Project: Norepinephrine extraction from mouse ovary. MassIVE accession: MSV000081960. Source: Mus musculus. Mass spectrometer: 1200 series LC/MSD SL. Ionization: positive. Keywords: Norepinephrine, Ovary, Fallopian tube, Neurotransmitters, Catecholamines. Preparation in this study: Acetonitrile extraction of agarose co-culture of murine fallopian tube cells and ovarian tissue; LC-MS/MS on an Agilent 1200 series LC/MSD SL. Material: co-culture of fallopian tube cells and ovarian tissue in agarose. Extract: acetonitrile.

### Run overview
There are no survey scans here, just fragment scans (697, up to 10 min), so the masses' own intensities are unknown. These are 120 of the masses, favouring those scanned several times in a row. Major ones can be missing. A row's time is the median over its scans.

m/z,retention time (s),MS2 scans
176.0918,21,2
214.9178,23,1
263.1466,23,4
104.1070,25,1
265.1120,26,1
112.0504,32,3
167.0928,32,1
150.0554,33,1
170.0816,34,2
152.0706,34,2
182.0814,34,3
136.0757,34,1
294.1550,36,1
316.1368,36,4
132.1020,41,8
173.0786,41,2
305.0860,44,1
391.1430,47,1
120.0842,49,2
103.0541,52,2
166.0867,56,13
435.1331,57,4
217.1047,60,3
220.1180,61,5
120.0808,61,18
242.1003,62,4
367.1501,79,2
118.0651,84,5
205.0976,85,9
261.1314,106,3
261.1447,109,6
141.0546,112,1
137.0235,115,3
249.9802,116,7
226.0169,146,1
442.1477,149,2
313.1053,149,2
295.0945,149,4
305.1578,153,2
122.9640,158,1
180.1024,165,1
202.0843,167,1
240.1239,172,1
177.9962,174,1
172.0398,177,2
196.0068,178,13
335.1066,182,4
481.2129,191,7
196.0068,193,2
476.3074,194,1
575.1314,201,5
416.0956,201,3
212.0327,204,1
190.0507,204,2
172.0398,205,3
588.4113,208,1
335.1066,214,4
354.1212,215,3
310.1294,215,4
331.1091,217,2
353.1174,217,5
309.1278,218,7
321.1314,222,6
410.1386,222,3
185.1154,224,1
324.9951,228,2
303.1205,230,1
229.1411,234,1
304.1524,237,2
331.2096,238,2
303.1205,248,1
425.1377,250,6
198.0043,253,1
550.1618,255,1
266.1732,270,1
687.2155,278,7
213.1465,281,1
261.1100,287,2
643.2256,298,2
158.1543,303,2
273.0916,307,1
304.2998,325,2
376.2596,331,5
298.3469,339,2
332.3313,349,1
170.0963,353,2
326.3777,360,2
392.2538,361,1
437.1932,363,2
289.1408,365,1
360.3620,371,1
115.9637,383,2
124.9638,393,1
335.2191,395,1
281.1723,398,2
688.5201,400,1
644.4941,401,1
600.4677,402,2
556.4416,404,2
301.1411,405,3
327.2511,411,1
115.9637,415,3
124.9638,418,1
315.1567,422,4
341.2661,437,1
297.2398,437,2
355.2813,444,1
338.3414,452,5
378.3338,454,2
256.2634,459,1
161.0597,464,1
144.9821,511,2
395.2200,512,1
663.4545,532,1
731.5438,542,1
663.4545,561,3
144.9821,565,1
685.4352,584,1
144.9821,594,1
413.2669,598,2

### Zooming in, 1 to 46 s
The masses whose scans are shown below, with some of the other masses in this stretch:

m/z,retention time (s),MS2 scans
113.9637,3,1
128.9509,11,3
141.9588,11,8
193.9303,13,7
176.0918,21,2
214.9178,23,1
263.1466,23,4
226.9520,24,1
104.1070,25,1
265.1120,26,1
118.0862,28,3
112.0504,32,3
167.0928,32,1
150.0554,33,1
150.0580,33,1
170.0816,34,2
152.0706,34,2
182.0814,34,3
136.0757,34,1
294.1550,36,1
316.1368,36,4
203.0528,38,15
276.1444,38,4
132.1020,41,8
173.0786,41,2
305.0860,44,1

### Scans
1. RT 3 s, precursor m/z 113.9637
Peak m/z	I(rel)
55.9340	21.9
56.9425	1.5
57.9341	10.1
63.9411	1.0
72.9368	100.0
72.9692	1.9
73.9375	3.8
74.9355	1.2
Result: Likely inorganic or metal-containing ion.

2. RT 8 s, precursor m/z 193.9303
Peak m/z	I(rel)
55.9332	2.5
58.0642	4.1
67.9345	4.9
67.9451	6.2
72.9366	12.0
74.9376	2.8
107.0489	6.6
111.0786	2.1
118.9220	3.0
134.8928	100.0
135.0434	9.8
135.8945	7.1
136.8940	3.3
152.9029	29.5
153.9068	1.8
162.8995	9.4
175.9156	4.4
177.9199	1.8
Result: Likely inorganic or metal-containing ion.

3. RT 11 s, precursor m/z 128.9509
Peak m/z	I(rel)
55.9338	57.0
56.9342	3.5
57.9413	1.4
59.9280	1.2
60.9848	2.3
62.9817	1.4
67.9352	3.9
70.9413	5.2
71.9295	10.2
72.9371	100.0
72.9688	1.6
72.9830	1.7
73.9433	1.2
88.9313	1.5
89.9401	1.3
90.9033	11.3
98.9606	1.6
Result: Likely inorganic or metal-containing ion.

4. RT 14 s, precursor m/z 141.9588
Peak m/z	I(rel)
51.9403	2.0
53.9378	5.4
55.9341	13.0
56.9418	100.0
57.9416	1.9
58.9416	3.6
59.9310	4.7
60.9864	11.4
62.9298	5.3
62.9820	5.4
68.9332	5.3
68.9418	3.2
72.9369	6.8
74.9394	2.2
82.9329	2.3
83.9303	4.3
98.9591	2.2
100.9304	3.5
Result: Likely inorganic or metal-containing ion.

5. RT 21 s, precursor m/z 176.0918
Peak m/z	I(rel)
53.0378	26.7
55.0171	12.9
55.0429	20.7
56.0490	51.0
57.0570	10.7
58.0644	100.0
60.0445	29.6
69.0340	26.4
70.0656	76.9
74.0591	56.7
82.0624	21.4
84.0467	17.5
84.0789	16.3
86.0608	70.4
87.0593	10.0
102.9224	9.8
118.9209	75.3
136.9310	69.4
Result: C7H14NO4+; most likely C7H13NO4 as [M+H]+. No structure assigned.
Candidates, with the chance of each:
  3-amino-6-(hydroxymethyl)-4-methoxyoxane-2,5-diol, COC1C(N)C(O)OC(CO)C1O as [M+H-H2O]+ 5%
  CN1C(CO)C2OC(O)C(O)C21 as [M+H]+ 5%
  none of these 90%
Fragment ions:
  53.0378 = C4H5+
  55.0171 = C3H3O+
  56.0490 = C3H6N+
  58.0644 = C3H8N+
  60.0445 = C2H6NO+
  69.0340 = C4H5O+
  70.0656 = C4H8N+
  74.0591 = C3H8NO+
  86.0608 = C4H8NO+ (loss of C3H6O3)

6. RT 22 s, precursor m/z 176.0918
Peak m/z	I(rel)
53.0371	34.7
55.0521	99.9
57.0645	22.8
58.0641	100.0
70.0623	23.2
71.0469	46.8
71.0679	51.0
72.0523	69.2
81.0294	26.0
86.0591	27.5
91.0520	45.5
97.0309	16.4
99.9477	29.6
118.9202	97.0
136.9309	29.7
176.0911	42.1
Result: Ion formula C7H14NO4+; adduct and structure open. Much of the strong signal is not assigned to this ion.

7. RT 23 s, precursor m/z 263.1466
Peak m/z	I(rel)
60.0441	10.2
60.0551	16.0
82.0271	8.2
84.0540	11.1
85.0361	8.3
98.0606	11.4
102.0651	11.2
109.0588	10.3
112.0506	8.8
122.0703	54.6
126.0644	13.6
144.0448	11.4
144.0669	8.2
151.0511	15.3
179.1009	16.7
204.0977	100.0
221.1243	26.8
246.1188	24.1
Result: C8H19N6O4+; most likely C8H18N6O4 as [M+H]+. No structure assigned.
Candidates for C8H18N6O4 [M+H]+, with the chance of each:
  Streptidine, NC(N)=NC1C(O)C(O)C(O)C(N=C(N)N)C1O 50%
  NC(N)=NCC1OC(O)C(N=C(N)N)C(O)C1O 10%
  none of these 40%
Fragment ions:
  60.0441 = C2H6NO+
  98.0606 = C5H8NO+
  102.0651 = C3H8N3O+
  112.0506 = C4H6N3O+
  122.0703 = C6H8N3+
  204.0977 = C7H14N3O4+ (loss of CH5N3)
  221.1243 = C7H17N4O4+ (loss of CH2N2)
  246.1188 = C8H16N5O4+ (loss of NH3)

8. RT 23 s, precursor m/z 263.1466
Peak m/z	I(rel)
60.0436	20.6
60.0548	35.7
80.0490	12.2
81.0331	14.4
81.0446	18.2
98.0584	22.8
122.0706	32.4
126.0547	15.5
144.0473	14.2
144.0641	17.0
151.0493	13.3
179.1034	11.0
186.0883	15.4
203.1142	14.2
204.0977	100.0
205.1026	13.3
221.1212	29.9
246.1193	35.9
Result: [M+H]+ of C8H18N6O4; best candidate, uncertain: Streptidine, NC(N)=NC1C(O)C(O)C(O)C(N=C(N)N)C1O. Class: Organooxygen compounds.
Candidates for C8H18N6O4 [M+H]+, with the chance of each:
  Streptidine, NC(N)=NC1C(O)C(O)C(O)C(N=C(N)N)C1O 54%
  NN=CNC1C(O)C(O)C(O)C(N=C(N)N)C1O 5%
  none of these 41%
Fragment ions:
  60.0436 = C2H6NO+
  80.0490 = C5H6N+
  81.0446 = C4H5N2+
  122.0706 = C6H8N3+
  186.0883 = C7H12N3O3+ (loss of CH7N3O)
  203.1142 = C7H15N4O3+ (loss of CH4N2O)
  204.0977 = C7H14N3O4+ (loss of CH5N3)
  246.1193 = C8H16N5O4+ (loss of NH3)

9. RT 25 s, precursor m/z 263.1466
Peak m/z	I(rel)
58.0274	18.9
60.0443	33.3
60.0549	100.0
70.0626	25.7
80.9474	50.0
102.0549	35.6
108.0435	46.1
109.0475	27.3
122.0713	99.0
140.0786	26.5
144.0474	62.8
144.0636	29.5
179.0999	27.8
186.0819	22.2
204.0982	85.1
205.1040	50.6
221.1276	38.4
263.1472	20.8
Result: [M+H]+ of C8H18N6O4; best candidate, uncertain: Streptidine, NC(N)=NC1C(O)C(O)C(O)C(N=C(N)N)C1O.
Candidates for C8H18N6O4 [M+H]+, with the chance of each:
  Streptidine, NC(N)=NC1C(O)C(O)C(O)C(N=C(N)N)C1O 70%
  none of these 30%
Fragment ions:
  60.0443 = C2H6NO+
  102.0549 = C4H8NO2+
  122.0713 = C6H8N3+
  204.0982 = C7H14N3O4+ (loss of CH5N3)
  263.1472 = precursor

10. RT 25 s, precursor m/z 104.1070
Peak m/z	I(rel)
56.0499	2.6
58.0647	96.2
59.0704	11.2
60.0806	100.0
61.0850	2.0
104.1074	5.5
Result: [M]+ of C5H14NO: Choline, C[N+](C)(C)CCO. Class: Organonitrogen compounds.
Candidates for C5H14NO [M]+, with the chance of each:
  Choline, C[N+](C)(C)CCO 92%
  none of these 8%
Fragment ions:
  58.0647 = C3H8N+ dimethyliminium
  60.0806 = C3H10N+ protonated trimethylamine
  104.1074 = precursor

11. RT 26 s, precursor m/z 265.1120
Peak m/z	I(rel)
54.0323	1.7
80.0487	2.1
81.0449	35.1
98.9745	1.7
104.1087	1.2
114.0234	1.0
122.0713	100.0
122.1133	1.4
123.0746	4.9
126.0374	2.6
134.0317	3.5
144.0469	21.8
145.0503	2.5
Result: Level 2: Thiamine | C12H17N4OS | [M]+ | Cc1ncc(C[n+]2csc(CCO)c2C)c(=N)[nH]1 Regioisomers cannot be ruled out by MS2. Class: Diazines.
Fragment ions:
  80.0487 = C5H6N+
  81.0449 = C4H5N2+
  122.0713 = C6H8N3+ (*Cc1cnc(C)[nH]c1=N)
  126.0374 = C6H8NS+
  144.0469 = C6H10NOS+

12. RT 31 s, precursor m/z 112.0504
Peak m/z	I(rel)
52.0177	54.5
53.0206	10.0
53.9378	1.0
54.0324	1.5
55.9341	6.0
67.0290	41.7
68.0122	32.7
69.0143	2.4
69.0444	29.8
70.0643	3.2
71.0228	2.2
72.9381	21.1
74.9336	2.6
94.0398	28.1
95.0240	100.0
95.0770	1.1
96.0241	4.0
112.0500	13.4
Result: Cytosine, C4H5N3O, [M+H]+, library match (level 2). SMILES Nc1ccnc(=O)[nH]1. Class: Organoheterocyclic compounds > Diazines.
Fragment ions:
  52.0177 = C3H2N+ (loss of CH4N2O)
  67.0290 = C3H3N2+ (loss of CH3NO)
  68.0122 = C3H2NO+ (loss of CH4N2)
  69.0444 = C3H5N2+ (loss of HNCO)
  71.0228 = C2H3N2O+ (loss of C2H3N)
  94.0398 = C4H4N3+ (loss of H2O)
  95.0240 = C4H3N2O+ (loss of NH3)
  112.0500 = precursor

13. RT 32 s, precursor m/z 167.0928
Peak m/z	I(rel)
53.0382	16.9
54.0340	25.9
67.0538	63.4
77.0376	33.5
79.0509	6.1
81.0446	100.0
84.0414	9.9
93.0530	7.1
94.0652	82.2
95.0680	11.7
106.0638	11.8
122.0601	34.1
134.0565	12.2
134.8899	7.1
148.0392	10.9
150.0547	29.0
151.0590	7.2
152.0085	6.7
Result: C7H11N4O+; most likely C7H10N4O as [M+H]+. No structure assigned.
Candidates for C7H10N4O [M+H]+, with the chance of each:
  4-amino-5-formamidomethyl-2-methylpyrimidine, Cc1ncc(CNC=O)c(N)n1 16%
  N=C(N)n1[nH]c2c(c1=O)CCC2 4%
  none of these 80%
Fragment ions:
  53.0382 = C4H5+
  54.0340 = C3H4N+
  67.0538 = C5H7+
  81.0446 = C4H5N2+ (loss of C3H6N2O)
  94.0652 = C6H8N+ (loss of CH3N3O)

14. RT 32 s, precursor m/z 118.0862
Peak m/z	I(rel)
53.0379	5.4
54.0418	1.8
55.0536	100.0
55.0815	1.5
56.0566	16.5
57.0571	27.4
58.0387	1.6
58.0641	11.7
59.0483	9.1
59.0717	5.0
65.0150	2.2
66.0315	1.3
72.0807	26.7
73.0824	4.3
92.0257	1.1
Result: Ion formula C5H12NO2+; adduct and structure open. Class: Carboxylic acids and derivatives.
Fragment ions:
  53.0379 = C4H5+
  55.0536 = C4H7+ (loss of CH5NO2)
  58.0641 = C3H8N+ (loss of C2H4O2)
  59.0483 = C3H7O+ (loss of C2H5NO)
  72.0807 = C4H10N+ (loss of CH2O2)

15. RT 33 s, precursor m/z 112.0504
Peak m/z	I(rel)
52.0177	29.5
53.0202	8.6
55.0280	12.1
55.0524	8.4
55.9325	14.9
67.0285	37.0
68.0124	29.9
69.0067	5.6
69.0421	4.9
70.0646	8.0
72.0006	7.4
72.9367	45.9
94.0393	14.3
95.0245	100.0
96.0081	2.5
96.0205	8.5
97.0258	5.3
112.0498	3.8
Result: Likely Cytosine, N=c1ccnc(O)[nH]1 (C4H5N3O, [M+H]+). Class: Diazines.
Candidates for C4H5N3O [M+H]+, with the chance of each:
  Cytosine, N=c1ccnc(O)[nH]1 85%
  none of these 15%
Fragment ions:
  52.0177 = C3H2N+ (loss of CH4N2O)
  55.0280 = C2H3N2+ (loss of C2H3NO)
  67.0285 = C3H3N2+ (loss of CH3NO)
  68.0124 = C3H2NO+ (loss of CH4N2)
  94.0393 = C4H4N3+ (loss of H2O)
  95.0245 = C4H3N2O+ (loss of NH3)
  112.0498 = precursor

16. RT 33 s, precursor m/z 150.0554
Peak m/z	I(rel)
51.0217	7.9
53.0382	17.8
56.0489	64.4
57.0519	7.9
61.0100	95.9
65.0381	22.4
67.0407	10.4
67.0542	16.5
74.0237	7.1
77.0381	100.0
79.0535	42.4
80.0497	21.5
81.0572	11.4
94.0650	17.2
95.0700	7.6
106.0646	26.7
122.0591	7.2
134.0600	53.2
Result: Ion formula C8H8NO2+; adduct and structure open.
Fragment ions:
  53.0382 = C4H5+ (loss of C4H3NO2)
  65.0381 = C5H5+ (loss of C3H3NO2)
  67.0542 = C5H7+ (loss of C3HNO2)
  74.0237 = C2H4NO2+ (loss of C6H4)
  77.0381 = C6H5+ (loss of C2H3NO2)
  79.0535 = C6H7+ (loss of C2HNO2)
  80.0497 = C5H6N+ (loss of C3H2O2)
  94.0650 = C6H8N+ (loss of C2O2)
  106.0646 = C7H8N+ (loss of CO2)
  122.0591 = C7H8NO+ (loss of CO)

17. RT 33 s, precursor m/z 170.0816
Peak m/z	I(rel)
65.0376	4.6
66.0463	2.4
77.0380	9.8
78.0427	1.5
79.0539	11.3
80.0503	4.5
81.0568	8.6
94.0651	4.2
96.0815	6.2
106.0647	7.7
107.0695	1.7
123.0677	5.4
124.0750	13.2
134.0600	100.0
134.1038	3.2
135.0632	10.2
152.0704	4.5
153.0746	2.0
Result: Level 2: pyridoxine | C8H11NO3 | [M+H]+ | Cc1ncc(CO)c(CO)c1O. Class: Organoheterocyclic compounds / Pyridines and derivatives.
Fragment ions:
  77.0380 = C6H5+ (loss of C2H7NO3)
  79.0539 = C6H7+ (loss of C2H5NO3)
  80.0503 = C5H6N+ (loss of C3H6O3)
  94.0651 = C6H8N+ (loss of C2H4O3)
  106.0647 = C7H8N+ (loss of CH2O2 + H2O)
  124.0750 = C7H10NO+ (loss of CH2O2)
  134.0600 = C8H8NO+ (loss of 2 H2O)
  152.0704 = C8H10NO2+ (loss of H2O)

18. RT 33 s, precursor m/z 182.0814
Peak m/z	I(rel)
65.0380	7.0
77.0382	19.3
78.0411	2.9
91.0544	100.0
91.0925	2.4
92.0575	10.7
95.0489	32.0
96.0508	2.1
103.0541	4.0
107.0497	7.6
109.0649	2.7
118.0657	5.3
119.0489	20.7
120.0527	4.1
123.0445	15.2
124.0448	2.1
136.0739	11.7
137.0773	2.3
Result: [M+H]+, C9H11NO3, c1(O)ccc(CC(N)C(=O)O)cc1, Tyrosine [level 2]. (Carboxylic acids and derivatives).
Fragment ions:
  65.0380 = C5H5+
  77.0382 = C6H5+ phenyl
  91.0544 = C7H7+ benzyl/tropylium
  95.0489 = C6H7O+ (*c1ccc(O)cc1)
  103.0541 = C8H7+ (loss of CH5NO3)
  107.0497 = C7H7O+ hydroxybenzyl
  109.0649 = C7H9O+ (*Cc1ccc(O)cc1)
  118.0657 = C8H8N+ (loss of CH2O2 + H2O)
  119.0489 = C8H7O+ (loss of CH5NO2)
  123.0445 = C7H7O2+ (loss of C2H5NO)

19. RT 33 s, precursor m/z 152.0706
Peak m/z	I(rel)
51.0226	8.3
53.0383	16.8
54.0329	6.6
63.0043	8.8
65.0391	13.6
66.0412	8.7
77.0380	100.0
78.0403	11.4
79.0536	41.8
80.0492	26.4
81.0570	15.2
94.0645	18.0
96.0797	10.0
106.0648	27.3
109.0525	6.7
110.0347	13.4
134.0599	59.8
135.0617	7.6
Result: Appears at about the same time as scan 17, and the two masses fit one molecule, C8H11NO3, as [M+H]+ there and [M+H-H2O]+ here. The ion is then C8H10NO2+.
Fragment ions:
  51.0226 = C4H3+
  53.0383 = C4H5+ (loss of C4H5NO2)
  54.0329 = C3H4N+ (loss of C5H6O2)
  65.0391 = C5H5+ (loss of C3H5NO2)
  77.0380 = C6H5+ (loss of C2H5NO2)
  79.0536 = C6H7+ (loss of C2H3NO2)
  80.0492 = C5H6N+ (loss of C3H4O2)
  94.0645 = C6H8N+ (loss of C2H2O2)
  96.0797 = C6H10N+ (loss of C2O2)
  106.0648 = C7H8N+ (loss of CH2O2)
  134.0599 = C8H8NO+ (loss of H2O)

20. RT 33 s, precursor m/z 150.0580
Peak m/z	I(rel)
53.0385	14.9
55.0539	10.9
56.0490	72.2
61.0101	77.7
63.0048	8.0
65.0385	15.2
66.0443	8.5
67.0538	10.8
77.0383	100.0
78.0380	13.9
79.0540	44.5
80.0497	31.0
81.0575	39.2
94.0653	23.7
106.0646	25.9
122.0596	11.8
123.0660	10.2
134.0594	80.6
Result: Ion formula probably C5H12NO2S+.

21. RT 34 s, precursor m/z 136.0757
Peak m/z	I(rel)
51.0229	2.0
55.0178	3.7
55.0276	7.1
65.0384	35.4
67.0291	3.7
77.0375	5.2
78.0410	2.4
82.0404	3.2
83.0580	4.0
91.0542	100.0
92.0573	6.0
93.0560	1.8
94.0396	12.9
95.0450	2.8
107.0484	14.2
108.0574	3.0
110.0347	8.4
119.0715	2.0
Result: Ion formula C8H10NO+; adduct and structure open. May be an in-source fragment.
Fragment ions:
  65.0384 = C5H5+ (loss of C3H5NO)
  77.0375 = C6H5+ (loss of C2H5NO)
  91.0542 = C7H7+ (loss of CH3NO)
  107.0484 = C7H7O+ (loss of CH3N)

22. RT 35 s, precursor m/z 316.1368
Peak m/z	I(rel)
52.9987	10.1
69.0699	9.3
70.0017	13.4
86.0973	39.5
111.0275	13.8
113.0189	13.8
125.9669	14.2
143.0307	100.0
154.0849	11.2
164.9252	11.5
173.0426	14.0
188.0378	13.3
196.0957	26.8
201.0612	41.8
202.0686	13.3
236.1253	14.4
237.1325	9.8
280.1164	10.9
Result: Ion formula probably C12H23NNaO7+.
Fragment ions:
  52.9987 = CH2NaO+
  69.0699 = C5H9+
  86.0973 = C5H12N+
  143.0307 = C4H8NaO4+
  154.0849 = C8H12NO2+
  173.0426 = C5H10NaO5+
  196.0957 = C10H14NO3+
  202.0686 = C6H13NNaO5+
  236.1253 = C11H19NNaO3+ (loss of CH4O4)
  237.1325 = C10H21O6+ (loss of C2H2NNaO)

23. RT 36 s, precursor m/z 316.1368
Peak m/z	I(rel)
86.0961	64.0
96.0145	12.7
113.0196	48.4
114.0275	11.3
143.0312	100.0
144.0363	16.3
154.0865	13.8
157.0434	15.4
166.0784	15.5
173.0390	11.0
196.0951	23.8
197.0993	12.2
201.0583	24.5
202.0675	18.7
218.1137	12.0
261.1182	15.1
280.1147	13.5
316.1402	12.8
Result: C12H23NNaO7+; most likely C12H23NO7 as [M+Na]+. No structure assigned. This ion alone may not settle the call.
Fragment ions:
  86.0961 = C5H12N+
  113.0196 = C3H6NaO3+
  143.0312 = C4H8NaO4+
  154.0865 = C8H12NO2+
  202.0675 = C6H13NNaO5+

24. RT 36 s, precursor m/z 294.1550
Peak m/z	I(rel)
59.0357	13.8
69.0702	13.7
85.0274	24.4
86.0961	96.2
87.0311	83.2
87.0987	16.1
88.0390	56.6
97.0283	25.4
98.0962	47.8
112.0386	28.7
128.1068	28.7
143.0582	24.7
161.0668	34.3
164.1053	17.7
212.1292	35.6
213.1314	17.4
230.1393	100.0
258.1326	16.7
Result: Appears at about the same time as scan 23, and the two masses fit one molecule, C12H23NO7, as [M+Na]+ there and [M+H]+ here. The ion is then C12H24NO7+.
Candidates for C12H23NO7 [M+H]+, with the chance of each:
  CC(C)CC(NC(C=O)C(O)C(O)C(O)CO)C(=O)O 15%
  CCC(C)C(NC(C=O)C(O)C(O)C(O)CO)C(=O)O (in silico) 5%
  none of these 80%
Fragment ions:
  69.0702 = C5H9+
  85.0274 = C4H5O2+
  86.0961 = C5H12N+
  88.0390 = C3H6NO2+
  97.0283 = C5H5O2+
  98.0962 = C6H12N+
  112.0386 = C5H6NO2+
  128.1068 = C7H14NO+
  212.1292 = C11H18NO3+
  230.1393 = C11H20NO4+ (loss of CH2O2 + H2O)
  258.1326 = C12H20NO5+ (loss of 2 H2O)

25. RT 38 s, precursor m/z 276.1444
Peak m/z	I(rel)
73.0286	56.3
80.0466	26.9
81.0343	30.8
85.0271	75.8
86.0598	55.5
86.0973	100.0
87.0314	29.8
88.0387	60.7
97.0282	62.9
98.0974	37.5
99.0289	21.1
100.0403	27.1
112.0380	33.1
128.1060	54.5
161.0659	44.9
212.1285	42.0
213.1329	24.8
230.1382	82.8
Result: Ion formula C12H22NO6+; adduct and structure open.
Candidates for C12H23NO7 [M+H-H2O]+, with the chance of each:
  CC(C)CC(NC(C=O)C(O)C(O)C(O)CO)C(=O)O 26%
  CC(C)CC(NCC(=O)C(O)C(O)C(O)CO)C(=O)O 4%
  none of these 70%
Fragment ions:
  73.0286 = C3H5O2+
  81.0343 = C5H5O+
  86.0598 = C4H8NO+
  86.0973 = C5H12N+
  88.0387 = C3H6NO2+
  97.0282 = C5H5O2+
  98.0974 = C6H12N+
  112.0380 = C5H6NO2+
  128.1060 = C7H14NO+
  212.1285 = C11H18NO3+ (loss of CH2O2 + H2O)
  230.1382 = C11H20NO4+ (loss of CH2O2)

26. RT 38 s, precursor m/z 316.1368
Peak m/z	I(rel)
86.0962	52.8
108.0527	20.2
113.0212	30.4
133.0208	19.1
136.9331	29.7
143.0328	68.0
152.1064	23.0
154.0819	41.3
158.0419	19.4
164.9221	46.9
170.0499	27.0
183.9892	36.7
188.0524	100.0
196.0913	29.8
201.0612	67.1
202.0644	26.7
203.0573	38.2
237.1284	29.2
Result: Ion formula C12H23NNaO7+; adduct and structure open. This ion alone may not settle the call.

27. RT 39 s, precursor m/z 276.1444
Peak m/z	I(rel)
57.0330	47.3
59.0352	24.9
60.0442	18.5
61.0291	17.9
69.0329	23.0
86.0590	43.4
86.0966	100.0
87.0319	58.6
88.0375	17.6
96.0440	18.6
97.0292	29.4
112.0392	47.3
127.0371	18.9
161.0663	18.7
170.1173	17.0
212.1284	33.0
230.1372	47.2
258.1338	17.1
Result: Ion formula probably C12H22NO6+.
Fragment ions:
  57.0330 = C3H5O+
  60.0442 = C2H6NO+
  61.0291 = C2H5O2+
  69.0329 = C4H5O+
  86.0590 = C4H8NO+
  86.0966 = C5H12N+
  96.0440 = C5H6NO+
  97.0292 = C5H5O2+
  112.0392 = C5H6NO2+
  170.1173 = C9H16NO2+
  212.1284 = C11H18NO3+ (loss of CH2O2 + H2O)
  230.1372 = C11H20NO4+ (loss of CH2O2)
  258.1338 = C12H20NO5+ (loss of H2O)

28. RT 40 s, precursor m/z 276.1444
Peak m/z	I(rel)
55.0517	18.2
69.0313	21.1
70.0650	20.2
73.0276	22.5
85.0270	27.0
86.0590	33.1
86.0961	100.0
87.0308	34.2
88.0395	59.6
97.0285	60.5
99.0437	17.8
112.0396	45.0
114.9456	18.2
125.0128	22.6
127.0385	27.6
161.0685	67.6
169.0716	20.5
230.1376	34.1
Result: Ion formula probably C12H22NO6+. A better scan would help confirm this.
Fragment ions:
  70.0650 = C4H8N+
  73.0276 = C3H5O2+
  86.0590 = C4H8NO+
  86.0961 = C5H12N+
  88.0395 = C3H6NO2+
  97.0285 = C5H5O2+
  99.0437 = C5H7O2+
  112.0396 = C5H6NO2+
  127.0385 = C6H7O3+
  230.1376 = C11H20NO4+ (loss of CH2O2)

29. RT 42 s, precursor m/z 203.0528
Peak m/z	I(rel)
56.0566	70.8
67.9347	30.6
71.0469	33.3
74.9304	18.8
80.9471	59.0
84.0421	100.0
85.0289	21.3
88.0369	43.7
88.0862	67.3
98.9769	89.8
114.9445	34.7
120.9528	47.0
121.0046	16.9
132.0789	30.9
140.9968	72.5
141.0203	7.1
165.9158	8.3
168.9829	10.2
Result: Formula: undetermined. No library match.

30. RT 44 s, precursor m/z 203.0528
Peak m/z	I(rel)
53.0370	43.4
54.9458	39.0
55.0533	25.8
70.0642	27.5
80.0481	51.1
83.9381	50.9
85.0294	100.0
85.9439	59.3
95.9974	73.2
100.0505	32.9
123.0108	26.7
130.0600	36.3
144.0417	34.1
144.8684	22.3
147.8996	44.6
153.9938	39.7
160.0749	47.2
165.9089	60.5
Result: Low-mass fragments fit 55.0533 C4H7+. Formula: undetermined. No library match.

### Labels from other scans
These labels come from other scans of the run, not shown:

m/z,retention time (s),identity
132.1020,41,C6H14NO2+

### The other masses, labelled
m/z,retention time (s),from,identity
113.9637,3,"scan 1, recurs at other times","probably an inorganic or metal-containing ion (perhaps background, or a peak's tail)"
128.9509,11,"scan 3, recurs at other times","probably an inorganic or metal-containing ion (perhaps background, or a peak's tail)"
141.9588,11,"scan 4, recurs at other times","probably an inorganic or metal-containing ion (perhaps background, or a peak's tail)"
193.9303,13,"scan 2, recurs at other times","probably an inorganic or metal-containing ion (perhaps background, or a peak's tail)"
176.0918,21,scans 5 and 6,probably C7H13NO4 [M+H]+
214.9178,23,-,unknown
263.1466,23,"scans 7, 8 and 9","tentatively Streptidine, C8H18N6O4 [M+H]+"
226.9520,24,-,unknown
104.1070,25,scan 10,"Choline, C5H14NO [M]+"
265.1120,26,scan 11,"putatively Thiamine, C12H17N4OS [M]+"
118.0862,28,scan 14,C5H12NO2+
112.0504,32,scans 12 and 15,"putatively Cytosine, C4H5N3O [M+H]+"
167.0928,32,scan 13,probably C7H10N4O [M+H]+
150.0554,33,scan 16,C8H8NO2+
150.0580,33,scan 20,tentatively C5H12NO2S+
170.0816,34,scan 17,"putatively pyridoxine, C8H11NO3 [M+H]+"
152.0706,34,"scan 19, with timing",probably [M+H-H2O]+ of the molecule that gives 170.0816 (putatively pyridoxine)
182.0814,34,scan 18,"putatively Tyrosine, C9H11NO3 [M+H]+"
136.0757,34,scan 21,C8H10NO+
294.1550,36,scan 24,probably C12H23NO7 [M+H]+
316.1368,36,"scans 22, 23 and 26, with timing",probably [M+Na]+ of the molecule that gives 294.1550 (C12H23NO7)
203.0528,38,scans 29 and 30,unknown
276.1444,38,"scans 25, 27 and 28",C12H22NO6+
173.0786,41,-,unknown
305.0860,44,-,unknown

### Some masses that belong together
- At 34 s, 2 masses probably come from one molecule, putatively pyridoxine (C8H11NO3): 170.0816 [M+H]+ and 152.0706 [M+H-H2O]+.
- At 36 s, 2 masses probably come from one molecule, C12H23NO7: 294.1550 [M+H]+ and 316.1368 [M+Na]+.